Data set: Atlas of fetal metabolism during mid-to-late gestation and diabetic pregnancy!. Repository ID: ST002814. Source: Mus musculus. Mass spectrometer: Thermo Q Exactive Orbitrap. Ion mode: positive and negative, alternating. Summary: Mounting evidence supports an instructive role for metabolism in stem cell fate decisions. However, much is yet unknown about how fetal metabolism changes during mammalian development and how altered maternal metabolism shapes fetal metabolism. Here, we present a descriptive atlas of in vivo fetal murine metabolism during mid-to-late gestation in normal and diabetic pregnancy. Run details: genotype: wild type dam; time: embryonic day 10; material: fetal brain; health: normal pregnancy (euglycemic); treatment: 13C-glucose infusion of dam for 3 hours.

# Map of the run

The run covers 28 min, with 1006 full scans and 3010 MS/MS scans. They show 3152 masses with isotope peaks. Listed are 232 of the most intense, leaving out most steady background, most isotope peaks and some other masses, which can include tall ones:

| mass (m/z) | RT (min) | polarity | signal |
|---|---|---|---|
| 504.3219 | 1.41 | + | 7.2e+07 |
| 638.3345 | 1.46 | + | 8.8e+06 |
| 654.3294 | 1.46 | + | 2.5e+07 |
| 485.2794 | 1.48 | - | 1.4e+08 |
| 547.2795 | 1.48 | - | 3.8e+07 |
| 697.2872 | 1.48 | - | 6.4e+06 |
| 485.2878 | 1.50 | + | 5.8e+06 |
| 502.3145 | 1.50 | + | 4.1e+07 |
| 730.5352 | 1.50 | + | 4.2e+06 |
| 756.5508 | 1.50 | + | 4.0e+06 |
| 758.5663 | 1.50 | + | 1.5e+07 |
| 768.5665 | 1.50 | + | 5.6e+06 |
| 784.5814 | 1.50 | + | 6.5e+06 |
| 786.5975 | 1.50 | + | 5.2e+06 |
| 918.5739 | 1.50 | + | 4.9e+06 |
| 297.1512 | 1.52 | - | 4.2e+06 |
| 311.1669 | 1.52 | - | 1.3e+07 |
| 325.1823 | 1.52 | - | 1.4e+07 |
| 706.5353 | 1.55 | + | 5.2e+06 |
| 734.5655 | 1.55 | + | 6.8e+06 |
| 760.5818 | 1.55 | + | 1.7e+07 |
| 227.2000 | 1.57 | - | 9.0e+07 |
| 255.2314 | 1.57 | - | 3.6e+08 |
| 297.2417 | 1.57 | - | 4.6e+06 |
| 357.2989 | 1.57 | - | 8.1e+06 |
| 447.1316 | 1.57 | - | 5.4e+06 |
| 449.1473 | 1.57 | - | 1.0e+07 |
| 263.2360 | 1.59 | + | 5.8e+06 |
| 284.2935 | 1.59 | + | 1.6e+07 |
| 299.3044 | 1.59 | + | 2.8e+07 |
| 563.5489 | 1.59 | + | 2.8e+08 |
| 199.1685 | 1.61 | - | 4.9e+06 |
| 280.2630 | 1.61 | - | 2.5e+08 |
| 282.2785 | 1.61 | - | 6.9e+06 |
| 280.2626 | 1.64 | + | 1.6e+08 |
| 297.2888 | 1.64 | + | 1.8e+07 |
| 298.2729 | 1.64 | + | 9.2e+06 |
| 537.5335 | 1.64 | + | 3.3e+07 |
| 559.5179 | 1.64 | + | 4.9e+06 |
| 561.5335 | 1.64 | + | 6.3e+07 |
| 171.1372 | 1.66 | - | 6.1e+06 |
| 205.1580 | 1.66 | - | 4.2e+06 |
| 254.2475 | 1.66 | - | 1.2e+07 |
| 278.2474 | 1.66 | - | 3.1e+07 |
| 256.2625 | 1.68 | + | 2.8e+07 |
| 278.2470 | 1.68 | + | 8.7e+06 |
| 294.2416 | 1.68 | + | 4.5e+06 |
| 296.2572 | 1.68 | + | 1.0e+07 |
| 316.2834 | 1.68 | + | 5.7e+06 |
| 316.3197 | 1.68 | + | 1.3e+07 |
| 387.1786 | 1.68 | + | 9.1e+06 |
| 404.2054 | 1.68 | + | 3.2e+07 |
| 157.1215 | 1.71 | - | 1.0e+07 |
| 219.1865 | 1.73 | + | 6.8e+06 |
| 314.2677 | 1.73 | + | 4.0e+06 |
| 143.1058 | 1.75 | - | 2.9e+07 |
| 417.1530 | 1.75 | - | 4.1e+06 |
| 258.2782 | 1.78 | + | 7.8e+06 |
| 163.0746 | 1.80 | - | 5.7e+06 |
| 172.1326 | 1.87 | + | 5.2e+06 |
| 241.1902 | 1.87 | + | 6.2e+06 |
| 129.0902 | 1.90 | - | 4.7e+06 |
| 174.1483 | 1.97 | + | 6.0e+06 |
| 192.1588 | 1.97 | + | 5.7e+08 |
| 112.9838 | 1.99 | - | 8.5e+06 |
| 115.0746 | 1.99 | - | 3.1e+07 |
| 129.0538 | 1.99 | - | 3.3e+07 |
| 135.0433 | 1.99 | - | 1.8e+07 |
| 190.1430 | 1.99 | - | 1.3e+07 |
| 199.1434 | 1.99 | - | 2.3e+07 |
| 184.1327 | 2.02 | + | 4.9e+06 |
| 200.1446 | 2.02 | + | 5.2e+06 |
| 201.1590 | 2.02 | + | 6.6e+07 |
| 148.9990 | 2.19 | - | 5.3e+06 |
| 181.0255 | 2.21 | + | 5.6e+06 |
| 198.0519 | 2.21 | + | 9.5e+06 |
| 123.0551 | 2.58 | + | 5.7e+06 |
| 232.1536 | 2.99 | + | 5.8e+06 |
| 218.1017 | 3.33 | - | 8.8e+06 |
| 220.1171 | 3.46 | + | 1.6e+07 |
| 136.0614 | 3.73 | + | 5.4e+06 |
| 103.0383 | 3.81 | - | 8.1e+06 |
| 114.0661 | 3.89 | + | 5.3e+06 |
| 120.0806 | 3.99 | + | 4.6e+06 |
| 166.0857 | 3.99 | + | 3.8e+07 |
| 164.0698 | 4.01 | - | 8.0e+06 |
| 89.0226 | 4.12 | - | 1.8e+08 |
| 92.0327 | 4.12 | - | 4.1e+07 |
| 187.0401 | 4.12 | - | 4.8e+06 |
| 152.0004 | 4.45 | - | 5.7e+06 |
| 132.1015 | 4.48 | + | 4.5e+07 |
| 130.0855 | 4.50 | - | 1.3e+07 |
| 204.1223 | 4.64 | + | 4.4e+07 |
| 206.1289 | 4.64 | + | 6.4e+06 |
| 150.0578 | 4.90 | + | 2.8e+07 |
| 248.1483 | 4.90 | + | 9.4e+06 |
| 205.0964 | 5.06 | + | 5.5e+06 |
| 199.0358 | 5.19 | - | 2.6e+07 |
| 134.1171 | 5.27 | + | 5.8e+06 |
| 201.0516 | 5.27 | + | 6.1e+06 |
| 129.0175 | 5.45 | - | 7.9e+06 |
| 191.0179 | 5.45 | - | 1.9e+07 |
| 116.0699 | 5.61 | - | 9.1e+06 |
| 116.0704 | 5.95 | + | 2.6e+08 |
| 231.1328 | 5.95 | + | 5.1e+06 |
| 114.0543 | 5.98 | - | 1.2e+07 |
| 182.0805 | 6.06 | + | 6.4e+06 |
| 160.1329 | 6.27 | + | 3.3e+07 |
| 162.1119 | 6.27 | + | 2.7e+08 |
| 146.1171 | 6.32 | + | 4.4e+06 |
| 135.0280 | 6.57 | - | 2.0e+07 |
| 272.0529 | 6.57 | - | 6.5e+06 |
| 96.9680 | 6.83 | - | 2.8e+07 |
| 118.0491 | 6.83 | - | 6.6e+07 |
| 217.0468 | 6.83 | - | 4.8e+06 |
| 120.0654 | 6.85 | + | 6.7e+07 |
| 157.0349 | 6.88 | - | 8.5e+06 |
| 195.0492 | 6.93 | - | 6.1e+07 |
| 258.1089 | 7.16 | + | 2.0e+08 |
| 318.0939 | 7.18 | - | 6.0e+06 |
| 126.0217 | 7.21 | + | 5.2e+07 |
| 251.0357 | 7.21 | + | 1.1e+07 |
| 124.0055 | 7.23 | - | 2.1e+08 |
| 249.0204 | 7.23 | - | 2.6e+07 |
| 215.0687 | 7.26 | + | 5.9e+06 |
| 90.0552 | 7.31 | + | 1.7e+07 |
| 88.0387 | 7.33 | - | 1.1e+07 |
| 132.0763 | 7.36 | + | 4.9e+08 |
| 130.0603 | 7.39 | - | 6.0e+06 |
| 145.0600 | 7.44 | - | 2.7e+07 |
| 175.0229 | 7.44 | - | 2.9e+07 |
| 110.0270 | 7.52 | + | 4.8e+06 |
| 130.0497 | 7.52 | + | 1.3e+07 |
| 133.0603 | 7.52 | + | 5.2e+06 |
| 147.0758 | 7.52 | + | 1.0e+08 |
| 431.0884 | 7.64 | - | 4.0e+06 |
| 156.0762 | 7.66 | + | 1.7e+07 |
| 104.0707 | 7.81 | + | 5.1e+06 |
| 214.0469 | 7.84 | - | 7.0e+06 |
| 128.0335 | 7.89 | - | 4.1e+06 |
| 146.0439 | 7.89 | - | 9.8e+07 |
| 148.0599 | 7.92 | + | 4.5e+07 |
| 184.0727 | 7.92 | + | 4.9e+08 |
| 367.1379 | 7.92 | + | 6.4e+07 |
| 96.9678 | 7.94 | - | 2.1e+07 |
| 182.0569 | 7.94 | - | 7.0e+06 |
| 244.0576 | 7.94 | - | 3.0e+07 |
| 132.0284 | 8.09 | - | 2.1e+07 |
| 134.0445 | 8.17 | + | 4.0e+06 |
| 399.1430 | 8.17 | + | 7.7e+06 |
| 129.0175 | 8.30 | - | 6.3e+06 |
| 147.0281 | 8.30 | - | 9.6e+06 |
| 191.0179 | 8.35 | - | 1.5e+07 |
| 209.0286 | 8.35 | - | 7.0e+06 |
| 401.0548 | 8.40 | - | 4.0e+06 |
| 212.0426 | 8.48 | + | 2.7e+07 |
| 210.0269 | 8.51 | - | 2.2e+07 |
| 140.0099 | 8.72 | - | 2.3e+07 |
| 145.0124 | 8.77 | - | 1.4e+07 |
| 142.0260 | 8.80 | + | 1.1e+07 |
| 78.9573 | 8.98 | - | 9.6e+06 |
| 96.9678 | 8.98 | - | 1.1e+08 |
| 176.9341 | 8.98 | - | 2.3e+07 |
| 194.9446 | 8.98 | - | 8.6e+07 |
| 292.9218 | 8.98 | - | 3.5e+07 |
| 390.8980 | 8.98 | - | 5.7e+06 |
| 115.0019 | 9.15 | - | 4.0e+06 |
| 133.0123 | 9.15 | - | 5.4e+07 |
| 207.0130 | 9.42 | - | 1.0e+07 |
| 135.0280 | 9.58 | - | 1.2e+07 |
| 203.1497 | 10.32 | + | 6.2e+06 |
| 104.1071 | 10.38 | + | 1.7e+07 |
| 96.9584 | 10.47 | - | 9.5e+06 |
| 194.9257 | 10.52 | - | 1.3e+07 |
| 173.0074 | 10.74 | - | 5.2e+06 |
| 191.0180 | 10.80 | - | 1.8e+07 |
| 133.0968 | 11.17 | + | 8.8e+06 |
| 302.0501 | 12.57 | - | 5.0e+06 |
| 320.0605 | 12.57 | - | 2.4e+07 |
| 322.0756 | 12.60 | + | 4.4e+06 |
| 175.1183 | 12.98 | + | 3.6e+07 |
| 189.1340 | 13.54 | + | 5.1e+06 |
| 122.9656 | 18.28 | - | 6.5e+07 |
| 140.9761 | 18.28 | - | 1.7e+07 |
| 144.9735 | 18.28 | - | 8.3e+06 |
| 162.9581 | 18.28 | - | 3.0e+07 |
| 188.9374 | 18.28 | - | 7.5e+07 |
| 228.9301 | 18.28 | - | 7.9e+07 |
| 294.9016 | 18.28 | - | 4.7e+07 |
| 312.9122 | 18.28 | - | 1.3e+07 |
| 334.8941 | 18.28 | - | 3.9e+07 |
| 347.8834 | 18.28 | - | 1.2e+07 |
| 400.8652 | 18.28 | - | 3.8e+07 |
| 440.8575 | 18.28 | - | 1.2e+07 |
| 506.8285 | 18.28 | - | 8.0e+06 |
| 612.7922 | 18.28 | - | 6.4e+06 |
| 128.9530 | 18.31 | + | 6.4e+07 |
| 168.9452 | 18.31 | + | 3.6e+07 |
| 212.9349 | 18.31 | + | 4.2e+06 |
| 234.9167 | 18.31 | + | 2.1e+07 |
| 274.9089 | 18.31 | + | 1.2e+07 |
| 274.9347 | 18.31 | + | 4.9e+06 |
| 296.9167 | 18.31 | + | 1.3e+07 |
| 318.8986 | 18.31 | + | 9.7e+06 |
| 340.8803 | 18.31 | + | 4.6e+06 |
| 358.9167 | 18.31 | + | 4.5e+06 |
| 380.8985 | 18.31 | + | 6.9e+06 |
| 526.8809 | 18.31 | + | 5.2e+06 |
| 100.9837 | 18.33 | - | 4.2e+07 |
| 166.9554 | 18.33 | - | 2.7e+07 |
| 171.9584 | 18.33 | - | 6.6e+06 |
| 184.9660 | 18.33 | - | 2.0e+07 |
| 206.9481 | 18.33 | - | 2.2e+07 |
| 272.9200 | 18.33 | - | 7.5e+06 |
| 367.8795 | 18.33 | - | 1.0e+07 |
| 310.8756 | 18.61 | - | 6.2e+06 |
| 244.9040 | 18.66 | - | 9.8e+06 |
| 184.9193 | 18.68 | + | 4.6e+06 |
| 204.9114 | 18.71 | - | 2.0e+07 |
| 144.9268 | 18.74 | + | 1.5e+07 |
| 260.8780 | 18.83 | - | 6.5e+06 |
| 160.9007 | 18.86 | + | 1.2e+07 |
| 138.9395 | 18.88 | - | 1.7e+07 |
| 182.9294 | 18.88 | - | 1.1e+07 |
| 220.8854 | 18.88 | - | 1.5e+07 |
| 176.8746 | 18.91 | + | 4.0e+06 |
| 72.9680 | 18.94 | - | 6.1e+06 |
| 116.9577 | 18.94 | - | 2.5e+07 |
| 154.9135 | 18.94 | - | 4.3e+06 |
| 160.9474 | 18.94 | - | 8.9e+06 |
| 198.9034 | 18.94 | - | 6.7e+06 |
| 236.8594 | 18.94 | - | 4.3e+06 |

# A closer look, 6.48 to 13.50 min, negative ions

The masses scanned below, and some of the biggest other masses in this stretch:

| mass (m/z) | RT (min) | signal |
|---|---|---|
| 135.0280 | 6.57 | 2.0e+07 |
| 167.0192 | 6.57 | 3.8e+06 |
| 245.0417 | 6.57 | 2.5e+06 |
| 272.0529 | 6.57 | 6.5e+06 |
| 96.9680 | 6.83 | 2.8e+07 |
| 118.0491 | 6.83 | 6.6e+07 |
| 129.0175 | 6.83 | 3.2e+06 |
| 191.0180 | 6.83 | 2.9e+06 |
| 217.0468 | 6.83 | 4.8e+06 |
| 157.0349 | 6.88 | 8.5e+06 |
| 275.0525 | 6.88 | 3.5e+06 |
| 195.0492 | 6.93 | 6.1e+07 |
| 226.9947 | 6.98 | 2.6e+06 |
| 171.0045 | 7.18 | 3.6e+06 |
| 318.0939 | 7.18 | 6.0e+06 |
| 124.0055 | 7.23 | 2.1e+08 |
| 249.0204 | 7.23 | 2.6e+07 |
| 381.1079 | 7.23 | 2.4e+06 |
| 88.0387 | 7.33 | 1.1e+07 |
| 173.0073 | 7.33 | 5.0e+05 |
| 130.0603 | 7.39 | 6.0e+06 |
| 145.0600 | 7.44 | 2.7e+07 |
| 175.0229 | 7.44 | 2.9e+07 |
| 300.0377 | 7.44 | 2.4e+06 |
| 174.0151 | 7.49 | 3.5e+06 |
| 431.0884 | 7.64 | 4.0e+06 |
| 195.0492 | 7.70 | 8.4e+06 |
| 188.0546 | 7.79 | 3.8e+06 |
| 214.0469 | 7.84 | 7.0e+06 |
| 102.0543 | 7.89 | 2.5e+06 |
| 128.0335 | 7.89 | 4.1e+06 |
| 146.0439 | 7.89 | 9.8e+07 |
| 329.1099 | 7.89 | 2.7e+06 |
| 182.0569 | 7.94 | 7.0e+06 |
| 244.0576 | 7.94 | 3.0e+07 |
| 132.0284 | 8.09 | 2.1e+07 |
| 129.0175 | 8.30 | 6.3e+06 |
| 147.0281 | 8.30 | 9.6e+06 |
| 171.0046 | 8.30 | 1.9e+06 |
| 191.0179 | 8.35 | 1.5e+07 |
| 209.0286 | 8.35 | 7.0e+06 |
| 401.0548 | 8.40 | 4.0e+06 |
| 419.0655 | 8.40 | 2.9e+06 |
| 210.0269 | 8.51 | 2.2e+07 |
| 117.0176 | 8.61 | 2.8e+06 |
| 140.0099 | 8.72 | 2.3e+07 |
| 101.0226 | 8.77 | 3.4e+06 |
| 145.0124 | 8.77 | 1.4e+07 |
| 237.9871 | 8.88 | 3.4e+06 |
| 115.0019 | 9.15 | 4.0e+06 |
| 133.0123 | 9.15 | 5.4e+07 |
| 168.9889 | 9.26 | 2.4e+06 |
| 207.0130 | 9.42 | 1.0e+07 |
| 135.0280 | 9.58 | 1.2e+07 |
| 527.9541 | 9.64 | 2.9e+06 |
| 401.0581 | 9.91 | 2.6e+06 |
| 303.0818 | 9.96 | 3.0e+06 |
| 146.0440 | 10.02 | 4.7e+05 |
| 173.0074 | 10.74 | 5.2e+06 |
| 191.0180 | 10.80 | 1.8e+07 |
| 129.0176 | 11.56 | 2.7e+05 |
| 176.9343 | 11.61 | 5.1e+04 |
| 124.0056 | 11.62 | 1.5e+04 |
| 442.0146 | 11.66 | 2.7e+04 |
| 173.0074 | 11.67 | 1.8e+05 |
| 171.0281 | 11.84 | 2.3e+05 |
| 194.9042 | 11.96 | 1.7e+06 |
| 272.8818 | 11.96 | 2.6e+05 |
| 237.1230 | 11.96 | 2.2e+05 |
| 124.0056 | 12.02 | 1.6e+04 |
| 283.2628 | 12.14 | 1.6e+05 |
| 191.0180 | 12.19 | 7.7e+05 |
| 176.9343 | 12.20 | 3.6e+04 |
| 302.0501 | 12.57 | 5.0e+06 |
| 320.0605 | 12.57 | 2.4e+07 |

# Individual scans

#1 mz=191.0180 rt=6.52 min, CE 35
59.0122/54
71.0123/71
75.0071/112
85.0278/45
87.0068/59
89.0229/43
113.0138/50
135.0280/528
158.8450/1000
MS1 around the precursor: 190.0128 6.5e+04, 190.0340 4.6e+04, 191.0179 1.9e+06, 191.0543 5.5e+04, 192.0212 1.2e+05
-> Best ion formula, uncertain: C6H7O7-. A better scan would help confirm this. Some main peaks are unassigned, so the spectrum may be mixed.

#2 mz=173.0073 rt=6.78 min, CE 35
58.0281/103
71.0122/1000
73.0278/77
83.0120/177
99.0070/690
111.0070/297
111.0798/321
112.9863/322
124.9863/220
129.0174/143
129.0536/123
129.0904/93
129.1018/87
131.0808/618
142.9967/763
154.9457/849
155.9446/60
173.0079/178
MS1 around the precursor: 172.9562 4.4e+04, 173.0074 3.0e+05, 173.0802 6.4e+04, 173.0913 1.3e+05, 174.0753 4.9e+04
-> Composition C6H5O6-; not identified further. A better scan would help confirm this. Some main peaks are unassigned, so the spectrum may be mixed.

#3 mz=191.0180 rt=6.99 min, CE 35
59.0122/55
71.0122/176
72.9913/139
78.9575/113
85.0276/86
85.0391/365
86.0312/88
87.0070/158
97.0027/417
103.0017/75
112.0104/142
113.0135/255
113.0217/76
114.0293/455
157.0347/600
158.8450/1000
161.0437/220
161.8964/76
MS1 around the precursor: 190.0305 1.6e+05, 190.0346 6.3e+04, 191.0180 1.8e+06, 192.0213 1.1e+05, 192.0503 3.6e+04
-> Composition C6H7O7-; not identified further. A better scan would help confirm this. Some main peaks are unassigned, so the spectrum may be mixed.

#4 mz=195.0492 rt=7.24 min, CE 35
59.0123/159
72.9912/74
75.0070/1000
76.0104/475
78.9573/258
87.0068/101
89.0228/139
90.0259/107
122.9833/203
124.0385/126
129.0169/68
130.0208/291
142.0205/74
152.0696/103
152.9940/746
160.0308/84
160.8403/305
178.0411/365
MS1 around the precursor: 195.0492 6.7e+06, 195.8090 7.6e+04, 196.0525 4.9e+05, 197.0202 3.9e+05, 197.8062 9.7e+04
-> Composition C6H11O7-; not identified further. A better scan would help confirm this. Some main peaks are unassigned, so the spectrum may be mixed.

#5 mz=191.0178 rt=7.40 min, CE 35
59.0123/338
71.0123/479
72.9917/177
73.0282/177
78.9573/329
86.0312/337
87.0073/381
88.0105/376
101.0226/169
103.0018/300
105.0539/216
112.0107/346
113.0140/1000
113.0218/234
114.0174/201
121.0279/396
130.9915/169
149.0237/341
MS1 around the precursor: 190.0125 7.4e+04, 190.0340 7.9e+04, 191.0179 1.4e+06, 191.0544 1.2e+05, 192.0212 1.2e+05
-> Best ion formula, uncertain: C6H7O7-. Some main peaks are unassigned, so the spectrum may be mixed.

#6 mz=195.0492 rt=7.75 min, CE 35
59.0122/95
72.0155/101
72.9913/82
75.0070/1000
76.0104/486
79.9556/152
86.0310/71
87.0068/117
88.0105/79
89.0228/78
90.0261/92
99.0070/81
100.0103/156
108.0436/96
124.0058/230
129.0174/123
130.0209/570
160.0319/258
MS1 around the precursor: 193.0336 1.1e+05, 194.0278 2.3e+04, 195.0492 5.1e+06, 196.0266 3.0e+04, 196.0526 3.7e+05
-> Composition C6H11O7-; not identified further. Some main peaks are unassigned, so the spectrum may be mixed.

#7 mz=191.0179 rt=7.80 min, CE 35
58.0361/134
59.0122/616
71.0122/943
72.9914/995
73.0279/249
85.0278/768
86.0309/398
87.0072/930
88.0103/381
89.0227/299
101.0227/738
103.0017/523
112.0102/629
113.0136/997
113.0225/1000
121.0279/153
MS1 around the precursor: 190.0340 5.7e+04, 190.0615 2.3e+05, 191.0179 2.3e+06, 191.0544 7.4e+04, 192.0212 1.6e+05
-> Best ion formula, uncertain: C6H7O7-. Some main peaks are unassigned, so the spectrum may be mixed.

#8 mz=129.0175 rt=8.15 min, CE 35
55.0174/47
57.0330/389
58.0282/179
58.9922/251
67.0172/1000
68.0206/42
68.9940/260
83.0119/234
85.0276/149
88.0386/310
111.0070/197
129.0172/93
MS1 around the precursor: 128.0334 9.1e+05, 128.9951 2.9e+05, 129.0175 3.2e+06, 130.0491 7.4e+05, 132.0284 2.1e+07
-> Precursor loses H2O to 111.0070, CO2 to 85.0276, CH2O2 to 83.0119.

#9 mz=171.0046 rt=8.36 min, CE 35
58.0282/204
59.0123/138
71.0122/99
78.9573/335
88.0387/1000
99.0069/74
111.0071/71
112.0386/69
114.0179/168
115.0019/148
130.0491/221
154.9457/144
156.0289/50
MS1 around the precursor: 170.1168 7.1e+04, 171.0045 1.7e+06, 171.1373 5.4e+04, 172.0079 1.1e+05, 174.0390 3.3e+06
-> Composition C3H8O6P-; not identified further. A better scan would help confirm this. Some main peaks are unassigned, so the spectrum may be mixed.

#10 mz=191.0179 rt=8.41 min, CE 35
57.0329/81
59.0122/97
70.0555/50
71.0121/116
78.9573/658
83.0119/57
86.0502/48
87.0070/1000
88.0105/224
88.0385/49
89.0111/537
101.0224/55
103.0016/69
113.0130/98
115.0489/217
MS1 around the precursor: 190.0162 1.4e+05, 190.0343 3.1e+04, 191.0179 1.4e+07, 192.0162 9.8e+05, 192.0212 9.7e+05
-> Composition C6H7O7-; not identified further. A better scan would help confirm this. Some main peaks are unassigned, so the spectrum may be mixed.

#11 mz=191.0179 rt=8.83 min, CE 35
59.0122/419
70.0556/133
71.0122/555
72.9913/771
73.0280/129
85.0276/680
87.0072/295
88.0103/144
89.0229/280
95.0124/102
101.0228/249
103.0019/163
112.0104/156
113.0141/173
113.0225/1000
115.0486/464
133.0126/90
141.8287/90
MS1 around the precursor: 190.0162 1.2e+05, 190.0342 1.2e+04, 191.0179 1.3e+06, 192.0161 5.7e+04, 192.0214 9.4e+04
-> Best ion formula, uncertain: C6H7O7-. Some main peaks are unassigned, so the spectrum may be mixed.

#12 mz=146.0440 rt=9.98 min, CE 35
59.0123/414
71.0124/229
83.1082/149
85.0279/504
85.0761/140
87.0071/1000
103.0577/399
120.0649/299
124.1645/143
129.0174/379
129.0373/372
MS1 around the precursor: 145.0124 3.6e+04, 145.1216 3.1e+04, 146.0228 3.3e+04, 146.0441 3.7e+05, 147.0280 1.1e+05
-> Ion C5H8NO4-, likely [M-H]- of C5H9NO4; structure open. Some main peaks are unassigned, so the spectrum may be mixed.

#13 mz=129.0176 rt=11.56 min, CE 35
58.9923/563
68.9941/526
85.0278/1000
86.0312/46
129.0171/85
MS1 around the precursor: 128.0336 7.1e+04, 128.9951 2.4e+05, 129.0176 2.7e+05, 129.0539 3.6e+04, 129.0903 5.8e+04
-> Best ion formula, uncertain: C5H5O4-. The spectrum may be mixed.

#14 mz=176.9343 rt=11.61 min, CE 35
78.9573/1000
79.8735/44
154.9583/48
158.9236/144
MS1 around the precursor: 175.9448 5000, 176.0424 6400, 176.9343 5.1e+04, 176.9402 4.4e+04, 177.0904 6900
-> Likely inorganic or metal-containing ion. (p = 0.80) The spectrum may be mixed.

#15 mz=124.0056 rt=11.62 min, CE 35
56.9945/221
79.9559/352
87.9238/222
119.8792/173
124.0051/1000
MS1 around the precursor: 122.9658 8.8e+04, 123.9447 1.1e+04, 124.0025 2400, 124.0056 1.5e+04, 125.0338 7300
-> Likely inorganic or metal-containing ion. (p = 0.65) The spectrum may be mixed.

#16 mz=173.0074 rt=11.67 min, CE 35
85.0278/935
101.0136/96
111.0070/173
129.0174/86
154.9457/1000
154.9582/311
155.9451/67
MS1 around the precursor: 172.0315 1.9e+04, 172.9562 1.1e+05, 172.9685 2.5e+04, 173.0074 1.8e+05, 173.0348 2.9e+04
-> Ion C6H5O6-, likely [M-H]- of C6H6O6; structure open. Some main peaks are unassigned, so the spectrum may be mixed. The spectrum may be mixed.

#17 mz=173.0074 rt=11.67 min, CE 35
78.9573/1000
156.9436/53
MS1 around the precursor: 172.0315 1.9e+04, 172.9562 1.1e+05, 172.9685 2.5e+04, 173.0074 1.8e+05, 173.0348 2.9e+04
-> Best ion formula, uncertain: C6H5O6-. A better scan would help confirm this. Some main peaks are unassigned, so the spectrum may be mixed. The spectrum may be mixed.

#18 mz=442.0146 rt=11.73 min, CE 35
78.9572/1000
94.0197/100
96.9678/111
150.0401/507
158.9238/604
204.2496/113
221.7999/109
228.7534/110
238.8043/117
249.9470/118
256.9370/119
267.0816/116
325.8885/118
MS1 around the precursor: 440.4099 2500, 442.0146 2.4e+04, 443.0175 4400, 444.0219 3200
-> Likely Guanosine diphosphate, Nc1nc(=O)c2ncn(C3OC(COP(=O)(O)OP(=O)(O)O)C(O)C3O)c2[nH]1 (C10H15N5O11P2, [M-H]-). Some main peaks are unassigned, so the spectrum may be mixed.

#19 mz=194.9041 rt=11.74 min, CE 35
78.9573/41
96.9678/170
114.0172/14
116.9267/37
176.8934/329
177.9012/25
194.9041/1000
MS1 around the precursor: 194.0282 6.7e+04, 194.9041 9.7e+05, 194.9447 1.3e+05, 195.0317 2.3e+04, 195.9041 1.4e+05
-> Likely inorganic or metal-containing ion. (p = 0.80)

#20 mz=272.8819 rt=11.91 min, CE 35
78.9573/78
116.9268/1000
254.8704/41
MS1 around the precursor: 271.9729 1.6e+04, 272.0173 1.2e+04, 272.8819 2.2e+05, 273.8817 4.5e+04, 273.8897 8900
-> Likely inorganic or metal-containing ion. (p = 0.80)

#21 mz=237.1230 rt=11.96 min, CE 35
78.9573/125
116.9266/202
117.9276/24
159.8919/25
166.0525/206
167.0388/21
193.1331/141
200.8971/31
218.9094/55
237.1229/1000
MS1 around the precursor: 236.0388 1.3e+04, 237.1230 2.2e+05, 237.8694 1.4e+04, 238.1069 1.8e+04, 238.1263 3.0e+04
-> Best ion formula, uncertain: C12H17N2O3-. A better scan would help confirm this.

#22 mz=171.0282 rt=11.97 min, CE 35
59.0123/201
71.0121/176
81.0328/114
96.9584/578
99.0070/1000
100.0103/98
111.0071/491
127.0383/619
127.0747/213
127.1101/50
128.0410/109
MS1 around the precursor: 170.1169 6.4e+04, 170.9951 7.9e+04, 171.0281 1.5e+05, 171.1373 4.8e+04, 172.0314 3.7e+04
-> Precursor loses CO2 to 127.0383, C2H4O2 to 111.0071. The spectrum may be mixed.

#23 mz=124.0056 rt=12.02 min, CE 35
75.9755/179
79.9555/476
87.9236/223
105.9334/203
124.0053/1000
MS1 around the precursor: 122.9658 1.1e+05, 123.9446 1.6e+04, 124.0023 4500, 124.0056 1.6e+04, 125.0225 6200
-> Likely inorganic or metal-containing ion. (p = 0.65) The spectrum may be mixed.

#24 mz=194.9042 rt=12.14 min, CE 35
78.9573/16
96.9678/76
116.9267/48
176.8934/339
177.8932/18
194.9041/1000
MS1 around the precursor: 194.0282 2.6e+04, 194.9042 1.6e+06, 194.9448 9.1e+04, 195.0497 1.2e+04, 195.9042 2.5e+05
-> Likely inorganic or metal-containing ion. (p = 0.80)

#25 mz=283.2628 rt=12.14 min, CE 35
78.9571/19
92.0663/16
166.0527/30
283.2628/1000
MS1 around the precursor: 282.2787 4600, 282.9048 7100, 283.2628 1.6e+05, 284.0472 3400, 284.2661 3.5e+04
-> Best ion formula, uncertain: C18H35O2-.

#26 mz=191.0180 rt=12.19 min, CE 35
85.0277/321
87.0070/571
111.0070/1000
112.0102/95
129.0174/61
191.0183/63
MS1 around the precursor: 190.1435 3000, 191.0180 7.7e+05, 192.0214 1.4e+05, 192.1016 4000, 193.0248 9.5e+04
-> Composition C6H7O7-; not identified further. A better scan would help confirm this. Some main peaks are unassigned, so the spectrum may be mixed.

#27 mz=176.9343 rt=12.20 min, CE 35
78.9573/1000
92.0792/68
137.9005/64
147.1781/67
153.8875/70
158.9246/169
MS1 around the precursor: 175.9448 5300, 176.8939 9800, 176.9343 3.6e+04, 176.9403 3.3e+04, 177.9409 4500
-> Likely inorganic or metal-containing ion. (p = 0.65) The spectrum may be mixed.

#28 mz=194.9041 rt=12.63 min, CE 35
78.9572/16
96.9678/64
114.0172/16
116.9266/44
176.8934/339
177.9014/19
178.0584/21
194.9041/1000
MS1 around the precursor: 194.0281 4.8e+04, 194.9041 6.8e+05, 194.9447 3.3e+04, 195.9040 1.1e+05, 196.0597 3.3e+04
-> Likely inorganic or metal-containing ion. (p = 0.80)

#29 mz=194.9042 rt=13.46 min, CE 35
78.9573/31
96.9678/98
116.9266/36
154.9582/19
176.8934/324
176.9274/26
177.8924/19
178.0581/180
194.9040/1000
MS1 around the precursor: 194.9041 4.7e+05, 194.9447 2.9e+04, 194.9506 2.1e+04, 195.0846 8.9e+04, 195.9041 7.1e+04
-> Likely inorganic or metal-containing ion. (p = 0.80)

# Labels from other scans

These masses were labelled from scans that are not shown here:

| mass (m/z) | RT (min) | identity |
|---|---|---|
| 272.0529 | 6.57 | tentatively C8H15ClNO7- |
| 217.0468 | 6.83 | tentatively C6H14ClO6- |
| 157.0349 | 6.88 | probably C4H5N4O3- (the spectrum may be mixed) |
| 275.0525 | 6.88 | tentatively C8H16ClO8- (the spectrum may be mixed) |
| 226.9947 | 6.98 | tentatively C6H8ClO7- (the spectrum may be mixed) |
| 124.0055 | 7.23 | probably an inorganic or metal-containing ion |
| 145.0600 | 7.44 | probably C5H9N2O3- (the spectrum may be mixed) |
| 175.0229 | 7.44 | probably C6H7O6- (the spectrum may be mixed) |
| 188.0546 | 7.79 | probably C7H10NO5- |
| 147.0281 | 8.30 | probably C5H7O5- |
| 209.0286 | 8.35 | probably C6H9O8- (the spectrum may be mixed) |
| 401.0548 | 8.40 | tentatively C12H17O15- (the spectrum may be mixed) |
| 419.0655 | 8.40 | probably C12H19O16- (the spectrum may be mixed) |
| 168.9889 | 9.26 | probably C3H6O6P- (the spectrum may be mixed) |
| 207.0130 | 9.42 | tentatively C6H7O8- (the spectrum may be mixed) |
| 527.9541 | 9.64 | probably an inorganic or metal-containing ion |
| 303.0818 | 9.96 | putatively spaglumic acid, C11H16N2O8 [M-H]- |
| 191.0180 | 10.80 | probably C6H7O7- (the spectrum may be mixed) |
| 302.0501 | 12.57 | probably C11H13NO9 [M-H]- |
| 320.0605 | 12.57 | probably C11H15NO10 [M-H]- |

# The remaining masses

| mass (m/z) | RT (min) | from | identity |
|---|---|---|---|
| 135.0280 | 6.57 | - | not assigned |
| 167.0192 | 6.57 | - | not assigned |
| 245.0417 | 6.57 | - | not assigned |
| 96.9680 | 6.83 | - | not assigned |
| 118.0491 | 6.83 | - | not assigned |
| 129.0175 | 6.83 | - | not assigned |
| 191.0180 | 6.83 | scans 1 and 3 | tentatively C6H7O7- (the spectrum may be mixed) |
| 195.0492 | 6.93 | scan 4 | probably C6H11O7- (the spectrum may be mixed) |
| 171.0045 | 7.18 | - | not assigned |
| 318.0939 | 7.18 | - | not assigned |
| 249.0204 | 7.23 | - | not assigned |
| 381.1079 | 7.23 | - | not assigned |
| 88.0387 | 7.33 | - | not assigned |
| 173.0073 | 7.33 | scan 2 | probably C6H5O6- (the spectrum may be mixed) |
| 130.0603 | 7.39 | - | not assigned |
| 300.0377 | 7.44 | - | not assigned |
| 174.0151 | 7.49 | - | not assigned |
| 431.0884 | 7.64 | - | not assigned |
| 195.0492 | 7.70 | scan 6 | probably C6H11O7- (the spectrum may be mixed) |
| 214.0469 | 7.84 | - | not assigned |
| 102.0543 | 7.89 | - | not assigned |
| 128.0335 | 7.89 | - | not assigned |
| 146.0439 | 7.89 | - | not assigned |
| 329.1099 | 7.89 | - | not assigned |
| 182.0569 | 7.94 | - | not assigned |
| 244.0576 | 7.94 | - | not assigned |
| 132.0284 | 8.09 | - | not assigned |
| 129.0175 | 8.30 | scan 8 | not assigned |
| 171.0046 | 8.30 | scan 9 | probably C3H8O6P- (the spectrum may be mixed) |
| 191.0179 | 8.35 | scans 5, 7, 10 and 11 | tentatively C6H7O7- (the spectrum may be mixed) |
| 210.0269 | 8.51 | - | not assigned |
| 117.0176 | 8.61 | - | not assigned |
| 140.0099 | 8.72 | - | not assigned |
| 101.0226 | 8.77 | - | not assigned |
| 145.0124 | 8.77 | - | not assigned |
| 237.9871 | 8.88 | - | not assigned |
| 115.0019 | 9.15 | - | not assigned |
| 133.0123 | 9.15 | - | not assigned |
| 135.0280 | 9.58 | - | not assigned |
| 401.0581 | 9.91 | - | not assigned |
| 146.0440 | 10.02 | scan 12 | probably C5H9NO4 [M-H]- (the spectrum may be mixed) |
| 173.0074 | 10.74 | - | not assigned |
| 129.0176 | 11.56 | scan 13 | tentatively C5H5O4- (the spectrum may be mixed) |
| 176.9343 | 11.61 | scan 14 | probably an inorganic or metal-containing ion |
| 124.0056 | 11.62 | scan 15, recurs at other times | probably an inorganic or metal-containing ion (perhaps background, or a peak's tail) |
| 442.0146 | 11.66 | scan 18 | likely Guanosine diphosphate, C10H15N5O11P2 [M-H]- (the spectrum may be mixed) |
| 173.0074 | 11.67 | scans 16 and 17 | probably C6H6O6 [M-H]- (the spectrum may be mixed) |
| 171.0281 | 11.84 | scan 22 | not assigned |
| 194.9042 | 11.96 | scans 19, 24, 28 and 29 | probably an inorganic or metal-containing ion |
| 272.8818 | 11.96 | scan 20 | probably an inorganic or metal-containing ion |
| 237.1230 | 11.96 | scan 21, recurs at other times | tentatively C12H17N2O3- (perhaps background, or a peak's tail) |
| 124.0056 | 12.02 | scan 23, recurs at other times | probably an inorganic or metal-containing ion (perhaps background, or a peak's tail) |
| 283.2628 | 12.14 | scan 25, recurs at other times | tentatively C18H35O2- (perhaps background, or a peak's tail) |
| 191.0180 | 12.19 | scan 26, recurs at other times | probably C6H7O7- (the spectrum may be mixed) (perhaps background, or a peak's tail) |
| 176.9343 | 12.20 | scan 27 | probably an inorganic or metal-containing ion |